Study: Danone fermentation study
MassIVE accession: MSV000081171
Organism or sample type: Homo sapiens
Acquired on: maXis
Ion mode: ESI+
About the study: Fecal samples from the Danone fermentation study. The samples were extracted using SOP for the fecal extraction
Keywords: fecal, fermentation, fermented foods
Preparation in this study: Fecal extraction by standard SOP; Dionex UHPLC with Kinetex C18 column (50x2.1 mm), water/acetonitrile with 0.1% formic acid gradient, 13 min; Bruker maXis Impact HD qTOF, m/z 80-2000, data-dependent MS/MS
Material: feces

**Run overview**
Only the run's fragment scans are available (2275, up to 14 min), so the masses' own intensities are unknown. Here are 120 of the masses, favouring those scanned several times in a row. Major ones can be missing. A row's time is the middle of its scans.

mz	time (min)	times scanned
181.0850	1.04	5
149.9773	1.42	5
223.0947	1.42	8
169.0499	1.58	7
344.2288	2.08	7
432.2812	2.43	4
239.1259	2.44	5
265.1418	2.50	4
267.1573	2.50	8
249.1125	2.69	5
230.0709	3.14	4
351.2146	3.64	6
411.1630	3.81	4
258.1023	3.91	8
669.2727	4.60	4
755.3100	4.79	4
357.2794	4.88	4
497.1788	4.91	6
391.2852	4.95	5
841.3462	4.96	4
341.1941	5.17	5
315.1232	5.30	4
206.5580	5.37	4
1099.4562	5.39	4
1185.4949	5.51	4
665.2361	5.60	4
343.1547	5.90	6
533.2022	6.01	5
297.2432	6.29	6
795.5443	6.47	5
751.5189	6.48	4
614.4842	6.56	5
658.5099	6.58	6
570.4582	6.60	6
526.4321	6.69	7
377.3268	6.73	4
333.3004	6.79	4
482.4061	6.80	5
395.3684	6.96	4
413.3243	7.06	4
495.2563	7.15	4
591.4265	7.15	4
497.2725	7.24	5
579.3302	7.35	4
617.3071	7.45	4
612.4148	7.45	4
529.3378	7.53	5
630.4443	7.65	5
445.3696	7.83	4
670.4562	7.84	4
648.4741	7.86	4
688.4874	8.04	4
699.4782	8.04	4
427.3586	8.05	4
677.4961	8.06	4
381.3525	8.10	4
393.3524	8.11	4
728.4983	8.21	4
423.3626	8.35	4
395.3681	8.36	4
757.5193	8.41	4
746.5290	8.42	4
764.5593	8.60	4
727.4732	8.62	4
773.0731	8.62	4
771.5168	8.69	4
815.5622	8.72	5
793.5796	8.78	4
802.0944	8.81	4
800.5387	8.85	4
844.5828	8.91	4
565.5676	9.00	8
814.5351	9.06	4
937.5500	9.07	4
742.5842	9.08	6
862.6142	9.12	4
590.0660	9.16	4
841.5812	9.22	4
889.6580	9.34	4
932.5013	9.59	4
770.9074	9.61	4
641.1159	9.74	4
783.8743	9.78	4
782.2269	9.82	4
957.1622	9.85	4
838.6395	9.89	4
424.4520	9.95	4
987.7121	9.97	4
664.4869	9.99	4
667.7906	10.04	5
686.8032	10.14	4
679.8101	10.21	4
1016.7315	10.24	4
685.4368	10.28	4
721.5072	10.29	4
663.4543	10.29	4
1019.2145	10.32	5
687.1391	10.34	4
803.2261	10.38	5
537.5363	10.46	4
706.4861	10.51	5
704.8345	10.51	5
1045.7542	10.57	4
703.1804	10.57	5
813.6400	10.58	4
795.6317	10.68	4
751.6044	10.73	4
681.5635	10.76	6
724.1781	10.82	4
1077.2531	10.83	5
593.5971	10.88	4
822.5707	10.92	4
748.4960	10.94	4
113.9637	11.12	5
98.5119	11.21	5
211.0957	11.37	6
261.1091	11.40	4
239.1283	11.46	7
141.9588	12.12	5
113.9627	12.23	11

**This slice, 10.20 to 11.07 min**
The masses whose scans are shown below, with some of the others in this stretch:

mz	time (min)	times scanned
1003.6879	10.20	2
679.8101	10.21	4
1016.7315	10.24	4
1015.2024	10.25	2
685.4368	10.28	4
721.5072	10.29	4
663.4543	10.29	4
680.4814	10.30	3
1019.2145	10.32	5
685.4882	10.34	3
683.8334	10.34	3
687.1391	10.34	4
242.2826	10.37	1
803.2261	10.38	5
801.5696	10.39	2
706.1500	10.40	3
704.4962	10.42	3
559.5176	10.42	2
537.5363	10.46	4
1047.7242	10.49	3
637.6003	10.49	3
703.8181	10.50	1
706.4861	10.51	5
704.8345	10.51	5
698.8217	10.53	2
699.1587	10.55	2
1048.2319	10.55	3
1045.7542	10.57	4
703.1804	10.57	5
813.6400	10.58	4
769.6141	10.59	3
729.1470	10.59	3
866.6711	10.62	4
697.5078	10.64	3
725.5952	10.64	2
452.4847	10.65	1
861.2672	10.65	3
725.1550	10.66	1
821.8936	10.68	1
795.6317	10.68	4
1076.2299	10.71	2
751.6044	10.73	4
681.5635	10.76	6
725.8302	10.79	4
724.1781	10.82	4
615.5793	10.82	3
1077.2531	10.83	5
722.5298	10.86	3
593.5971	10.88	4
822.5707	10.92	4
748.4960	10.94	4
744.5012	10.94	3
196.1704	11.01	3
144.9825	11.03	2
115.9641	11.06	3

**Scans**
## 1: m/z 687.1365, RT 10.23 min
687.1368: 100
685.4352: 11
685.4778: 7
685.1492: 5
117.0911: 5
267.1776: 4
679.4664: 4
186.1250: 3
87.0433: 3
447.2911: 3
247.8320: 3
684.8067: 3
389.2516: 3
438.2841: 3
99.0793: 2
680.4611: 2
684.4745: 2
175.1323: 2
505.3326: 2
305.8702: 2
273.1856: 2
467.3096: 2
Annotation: Low-mass fragments fit 117.0911 C6H13O2+, 87.0433 C4H7O2+.

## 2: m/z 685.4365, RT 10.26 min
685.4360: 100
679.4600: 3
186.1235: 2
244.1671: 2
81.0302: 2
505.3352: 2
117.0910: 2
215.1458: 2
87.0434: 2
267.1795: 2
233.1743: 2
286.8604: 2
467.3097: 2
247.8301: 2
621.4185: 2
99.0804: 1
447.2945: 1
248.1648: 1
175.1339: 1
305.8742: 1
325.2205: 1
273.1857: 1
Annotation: Tentative composition C42H63NaO4P+. This ion alone may not settle the call.

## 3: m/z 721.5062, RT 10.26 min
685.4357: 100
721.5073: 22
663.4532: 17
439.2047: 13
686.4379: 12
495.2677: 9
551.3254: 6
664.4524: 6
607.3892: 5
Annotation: Tentative composition C44H70N2O4P+. This ion alone may not settle the call. Some main peaks are unassigned, so the spectrum may be mixed.

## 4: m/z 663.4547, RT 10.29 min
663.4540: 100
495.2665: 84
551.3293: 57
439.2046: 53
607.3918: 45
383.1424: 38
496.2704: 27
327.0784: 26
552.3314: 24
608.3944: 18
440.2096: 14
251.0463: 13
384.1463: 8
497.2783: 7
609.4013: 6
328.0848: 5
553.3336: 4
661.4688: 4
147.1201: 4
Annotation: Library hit: Tris(2,4-di-tert-butylphenyl)phosphate; C42H63O4P; [M+H]+; CC(C)(C)c1cc(C(C)(C)C)ccc1OP(=O)(Oc1ccc(C(C)(C)C)cc1C(C)(C)C)Oc1ccc(C(C)(C)C)cc1C(C)(C)C. Class: Organic phosphoric acids and derivatives.
Fragment ions: 663.4540 C42H64O4P+ precursor | 607.3918 C38H56O4P+ | 551.3293 C34H48O4P+ | 497.2783 C30H42O4P+ | 495.2665 C30H40O4P+ | 439.2046 C26H32O4P+ | 383.1424 C22H24O4P+

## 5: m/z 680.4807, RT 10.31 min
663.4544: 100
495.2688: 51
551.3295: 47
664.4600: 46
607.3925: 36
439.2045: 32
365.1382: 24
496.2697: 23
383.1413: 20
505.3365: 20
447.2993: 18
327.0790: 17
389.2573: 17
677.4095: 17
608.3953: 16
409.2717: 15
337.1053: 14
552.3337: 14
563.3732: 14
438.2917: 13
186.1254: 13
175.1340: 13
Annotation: Appears at about the same time as scan 4, and the two masses fit one molecule, C42H63O4P, as [M+H]+ there and [M+NH4]+ here. [M+NH4]+ of C42H63O4P; best candidate, uncertain: Tris(2,4-di-tert-butylphenyl)phosphate, CC(C)(C)c1ccc(OP(=O)(Oc2ccc(C(C)(C)C)cc2C(C)(C)C)Oc2ccc(C(C)(C)C)cc2C(C)(C)C)c(C(C)(C)C)c1. Likely class: Organic phosphoric acids and derivatives.
Fragment ions: 663.4544 C42H64O4P+ | 607.3925 C38H56O4P+ | 551.3295 C34H48O4P+ | 447.2993 C27H44O3P+ | 439.2045 C26H32O4P+ | 383.1413 C22H24O4P+
Chance of each structure for C42H63O4P [M+NH4]+: Tris(2,4-di-tert-butylphenyl)phosphate, CC(C)(C)c1ccc(OP(=O)(Oc2ccc(C(C)(C)C)cc2C(C)(C)C)Oc2ccc(C(C)(C)C)cc2C(C)(C)C)c(C(C)(C)C)c1: 0.60 | other: 0.40

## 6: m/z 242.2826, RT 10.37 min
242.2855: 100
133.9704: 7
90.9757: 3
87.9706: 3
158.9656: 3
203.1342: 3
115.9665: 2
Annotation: Tentative composition C16H36N+. A better scan would help confirm this.

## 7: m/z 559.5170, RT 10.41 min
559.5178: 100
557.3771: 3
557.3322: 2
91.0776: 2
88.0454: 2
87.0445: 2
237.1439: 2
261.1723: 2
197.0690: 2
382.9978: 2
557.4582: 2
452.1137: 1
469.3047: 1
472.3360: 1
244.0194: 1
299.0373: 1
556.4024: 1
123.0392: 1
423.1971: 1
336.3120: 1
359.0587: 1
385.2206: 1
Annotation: Tentative composition C34H68N2NaO2+. This ion alone may not settle the call.

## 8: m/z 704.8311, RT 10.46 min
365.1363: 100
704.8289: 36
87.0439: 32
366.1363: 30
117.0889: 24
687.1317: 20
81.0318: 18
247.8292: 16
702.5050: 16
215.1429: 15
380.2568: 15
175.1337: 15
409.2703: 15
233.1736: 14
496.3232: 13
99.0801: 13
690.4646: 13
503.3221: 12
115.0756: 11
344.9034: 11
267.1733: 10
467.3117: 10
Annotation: Low-mass fragments fit 115.0756 C6H11O2+, 87.0439 C4H7O2+.

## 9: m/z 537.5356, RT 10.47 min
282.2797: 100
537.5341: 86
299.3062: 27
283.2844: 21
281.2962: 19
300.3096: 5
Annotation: [M+H]+ of C34H68N2O2; a weak lead is N-[2-(hexadecanoylamino)ethyl]hexadecanamide, CCCCCCCCCCCCCCCC(=O)NCCNC(=O)CCCCCCCCCCCCCCC or something close to it.
Fragment ions: 537.5341 C34H69N2O2+ precursor | 299.3062 C18H39N2O+ | 282.2797 C18H36NO+ | 281.2962 C18H37N2+

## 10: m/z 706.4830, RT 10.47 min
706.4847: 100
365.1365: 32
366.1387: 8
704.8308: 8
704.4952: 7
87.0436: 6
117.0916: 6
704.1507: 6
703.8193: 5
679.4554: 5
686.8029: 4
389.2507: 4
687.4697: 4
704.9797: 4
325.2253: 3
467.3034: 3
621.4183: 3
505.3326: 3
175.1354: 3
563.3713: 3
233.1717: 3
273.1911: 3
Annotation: Low-mass fragments fit 117.0916 C6H13O2+, 87.0436 C4H7O2+.

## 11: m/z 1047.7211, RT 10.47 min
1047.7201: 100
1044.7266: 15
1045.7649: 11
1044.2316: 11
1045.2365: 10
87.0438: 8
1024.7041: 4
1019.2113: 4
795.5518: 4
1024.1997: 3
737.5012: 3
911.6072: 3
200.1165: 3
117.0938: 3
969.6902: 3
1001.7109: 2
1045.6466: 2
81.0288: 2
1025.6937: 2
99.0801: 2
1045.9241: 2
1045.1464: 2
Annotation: Losses from the precursor: CH2O2 to 1001.7109. Low-mass fragments fit 87.0438 C4H7O2+.

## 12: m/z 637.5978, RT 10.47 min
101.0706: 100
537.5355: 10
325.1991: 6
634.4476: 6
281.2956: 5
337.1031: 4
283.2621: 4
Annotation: Likely inorganic or metal-containing ion. A better scan would help confirm this.

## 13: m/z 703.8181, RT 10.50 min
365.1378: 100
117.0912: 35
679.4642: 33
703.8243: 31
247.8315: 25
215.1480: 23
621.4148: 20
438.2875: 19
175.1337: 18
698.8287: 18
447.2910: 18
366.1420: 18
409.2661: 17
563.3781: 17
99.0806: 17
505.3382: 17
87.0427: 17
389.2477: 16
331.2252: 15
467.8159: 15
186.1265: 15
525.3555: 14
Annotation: Low-mass fragments fit 117.0912 C6H13O2+, 99.0806 C6H11O+.

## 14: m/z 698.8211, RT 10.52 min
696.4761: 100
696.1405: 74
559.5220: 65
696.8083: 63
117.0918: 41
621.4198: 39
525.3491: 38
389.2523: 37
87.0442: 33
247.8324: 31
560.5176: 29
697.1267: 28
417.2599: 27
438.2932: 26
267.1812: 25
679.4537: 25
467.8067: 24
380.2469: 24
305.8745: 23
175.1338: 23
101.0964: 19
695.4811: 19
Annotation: Low-mass fragments fit 117.0918 C6H13O2+, 101.0964 C6H13O+, 87.0442 C4H7O2+.

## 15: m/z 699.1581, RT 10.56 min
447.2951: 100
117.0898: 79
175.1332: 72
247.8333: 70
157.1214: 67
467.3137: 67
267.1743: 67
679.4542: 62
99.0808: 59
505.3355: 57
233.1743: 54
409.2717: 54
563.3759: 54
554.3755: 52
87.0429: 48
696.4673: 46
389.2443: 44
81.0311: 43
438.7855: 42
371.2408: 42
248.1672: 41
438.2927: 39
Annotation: Low-mass fragments fit 99.0808 C6H11O+.

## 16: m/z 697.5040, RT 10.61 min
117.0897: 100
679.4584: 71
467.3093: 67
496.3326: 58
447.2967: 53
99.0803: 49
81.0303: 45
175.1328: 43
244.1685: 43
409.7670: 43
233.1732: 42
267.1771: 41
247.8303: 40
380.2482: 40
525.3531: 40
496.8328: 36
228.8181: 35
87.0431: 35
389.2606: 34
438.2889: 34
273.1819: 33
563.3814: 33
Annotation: Low-mass fragments fit 87.0431 C4H7O2+.

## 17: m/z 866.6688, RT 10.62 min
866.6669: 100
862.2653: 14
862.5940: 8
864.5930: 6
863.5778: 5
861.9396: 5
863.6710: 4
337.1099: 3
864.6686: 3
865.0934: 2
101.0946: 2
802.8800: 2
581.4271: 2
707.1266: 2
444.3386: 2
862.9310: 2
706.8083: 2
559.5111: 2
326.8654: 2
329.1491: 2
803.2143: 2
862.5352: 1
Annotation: Tentative composition C48H93NNaO10+. This ion alone may not settle the call.

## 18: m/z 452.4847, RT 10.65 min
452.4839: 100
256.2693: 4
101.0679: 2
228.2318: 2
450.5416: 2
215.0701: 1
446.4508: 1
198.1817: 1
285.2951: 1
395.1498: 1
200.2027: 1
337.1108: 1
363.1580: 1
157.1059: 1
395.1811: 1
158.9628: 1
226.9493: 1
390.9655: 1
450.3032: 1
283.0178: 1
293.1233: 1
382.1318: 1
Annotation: Tentative composition C30H62NO+. A better scan would help confirm this.

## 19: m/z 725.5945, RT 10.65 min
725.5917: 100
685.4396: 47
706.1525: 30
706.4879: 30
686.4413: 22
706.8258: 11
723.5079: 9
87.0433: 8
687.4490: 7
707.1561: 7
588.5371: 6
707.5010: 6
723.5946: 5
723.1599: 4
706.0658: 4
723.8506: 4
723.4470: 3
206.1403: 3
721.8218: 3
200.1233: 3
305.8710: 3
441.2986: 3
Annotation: Low-mass fragments fit 87.0433 C4H7O2+.

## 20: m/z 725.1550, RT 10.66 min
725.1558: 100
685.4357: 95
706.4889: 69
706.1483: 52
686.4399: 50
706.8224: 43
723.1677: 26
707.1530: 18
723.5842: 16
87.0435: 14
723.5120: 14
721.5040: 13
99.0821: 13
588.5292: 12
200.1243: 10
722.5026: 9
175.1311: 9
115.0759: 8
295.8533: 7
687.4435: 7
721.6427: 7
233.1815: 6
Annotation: Low-mass fragments fit 115.0759 C6H11O2+, 87.0435 C4H7O2+.

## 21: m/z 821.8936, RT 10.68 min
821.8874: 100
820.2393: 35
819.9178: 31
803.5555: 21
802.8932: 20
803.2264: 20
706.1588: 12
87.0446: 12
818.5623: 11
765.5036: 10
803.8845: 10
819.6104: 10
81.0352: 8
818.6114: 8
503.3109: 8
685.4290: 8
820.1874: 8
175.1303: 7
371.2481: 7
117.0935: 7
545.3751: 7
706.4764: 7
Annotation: Losses from the precursor: H2O to 803.8845. Low-mass fragments fit 87.0446 C4H7O2+.

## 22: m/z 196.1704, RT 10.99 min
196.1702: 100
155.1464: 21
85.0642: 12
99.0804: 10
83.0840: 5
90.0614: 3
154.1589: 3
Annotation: Composition C12H22NO+; not identified further. A better scan would help confirm this.

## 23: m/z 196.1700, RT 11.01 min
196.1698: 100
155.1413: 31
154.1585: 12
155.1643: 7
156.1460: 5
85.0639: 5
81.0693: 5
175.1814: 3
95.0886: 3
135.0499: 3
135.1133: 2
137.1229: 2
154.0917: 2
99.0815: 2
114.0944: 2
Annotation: Composition C12H22NO+; not identified further. A better scan would help confirm this.

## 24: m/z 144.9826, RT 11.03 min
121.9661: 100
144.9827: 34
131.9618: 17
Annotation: Likely inorganic or metal-containing ion.

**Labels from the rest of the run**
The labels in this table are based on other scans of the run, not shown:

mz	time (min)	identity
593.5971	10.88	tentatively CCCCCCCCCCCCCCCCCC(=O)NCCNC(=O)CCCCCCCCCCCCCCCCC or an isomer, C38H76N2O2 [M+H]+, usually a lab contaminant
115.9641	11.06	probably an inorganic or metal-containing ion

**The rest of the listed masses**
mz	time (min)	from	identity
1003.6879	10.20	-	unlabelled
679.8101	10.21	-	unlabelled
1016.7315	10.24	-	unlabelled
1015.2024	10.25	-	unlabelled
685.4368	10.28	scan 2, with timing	probably [M+Na]+ of the molecule that gives 663.4543 (putatively Tris(2,4-di-tert-butylphenyl)phosphate), usually a lab contaminant
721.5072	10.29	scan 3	tentatively C44H70N2O4P+ (the spectrum may be mixed)
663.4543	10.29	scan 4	putatively Tris(2,4-di-tert-butylphenyl)phosphate, C42H63O4P [M+H]+, usually a lab contaminant
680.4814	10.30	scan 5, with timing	probably [M+NH4]+ of the molecule that gives 663.4543 (putatively Tris(2,4-di-tert-butylphenyl)phosphate), usually a lab contaminant
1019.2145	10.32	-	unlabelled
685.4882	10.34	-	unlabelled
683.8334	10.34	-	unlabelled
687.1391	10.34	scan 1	unlabelled
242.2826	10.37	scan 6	tentatively C16H36N+
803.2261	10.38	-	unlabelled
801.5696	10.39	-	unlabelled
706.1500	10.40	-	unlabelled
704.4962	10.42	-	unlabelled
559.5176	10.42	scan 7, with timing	probably [M+Na]+ of the molecule that gives 537.5363 (tentatively N-[2-(hexadecanoylamino)ethyl]hexadecanamide or an isomer), usually a lab contaminant
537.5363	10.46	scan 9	tentatively N-[2-(hexadecanoylamino)ethyl]hexadecanamide or an isomer, C34H68N2O2 [M+H]+, usually a lab contaminant
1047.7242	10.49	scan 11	unlabelled
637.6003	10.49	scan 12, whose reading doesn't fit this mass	unlabelled
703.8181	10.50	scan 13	unlabelled
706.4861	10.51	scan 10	unlabelled
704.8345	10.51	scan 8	unlabelled
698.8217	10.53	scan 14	unlabelled
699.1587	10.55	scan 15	unlabelled
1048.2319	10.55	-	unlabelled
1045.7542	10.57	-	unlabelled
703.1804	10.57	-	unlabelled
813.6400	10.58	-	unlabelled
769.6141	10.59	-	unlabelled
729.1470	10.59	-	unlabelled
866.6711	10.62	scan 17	tentatively C48H93NNaO10+
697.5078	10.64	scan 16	unlabelled
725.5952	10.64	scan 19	unlabelled
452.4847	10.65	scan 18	tentatively C30H62NO+
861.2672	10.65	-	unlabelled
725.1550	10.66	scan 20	unlabelled
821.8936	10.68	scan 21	unlabelled
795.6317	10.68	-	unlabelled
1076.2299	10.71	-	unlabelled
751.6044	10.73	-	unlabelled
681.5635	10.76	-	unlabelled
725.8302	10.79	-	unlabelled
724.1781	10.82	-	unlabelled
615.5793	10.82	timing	probably [M+Na]+ of the molecule that gives 593.5971 (C38H76N2O2), usually a lab contaminant
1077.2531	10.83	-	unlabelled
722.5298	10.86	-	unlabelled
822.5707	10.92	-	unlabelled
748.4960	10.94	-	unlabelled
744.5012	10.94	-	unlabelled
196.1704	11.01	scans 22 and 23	probably C12H22NO+
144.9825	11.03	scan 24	probably an inorganic or metal-containing ion

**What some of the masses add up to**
- At 10.29 min, 3 masses probably come from one molecule, putatively Tris(2,4-di-tert-butylphenyl)phosphate (C42H63O4P), usually a lab contaminant: 663.4543 [M+H]+, 685.4368 [M+Na]+ and 680.4814 [M+NH4]+.
- At 10.46 min, 2 masses probably come from one molecule, tentatively N-[2-(hexadecanoylamino)ethyl]hexadecanamide or an isomer (C34H68N2O2), usually a lab contaminant: 537.5363 [M+H]+ and 559.5176 [M+Na]+.
- At 10.88 min, 2 masses probably come from one molecule, tentatively CCCCCCCCCCCCCCCCCC(=O)NCCNC(=O)CCCCCCCCCCCCCCCCC or an isomer (C38H76N2O2), usually a lab contaminant: 593.5971 [M+H]+ and 615.5793 [M+Na]+.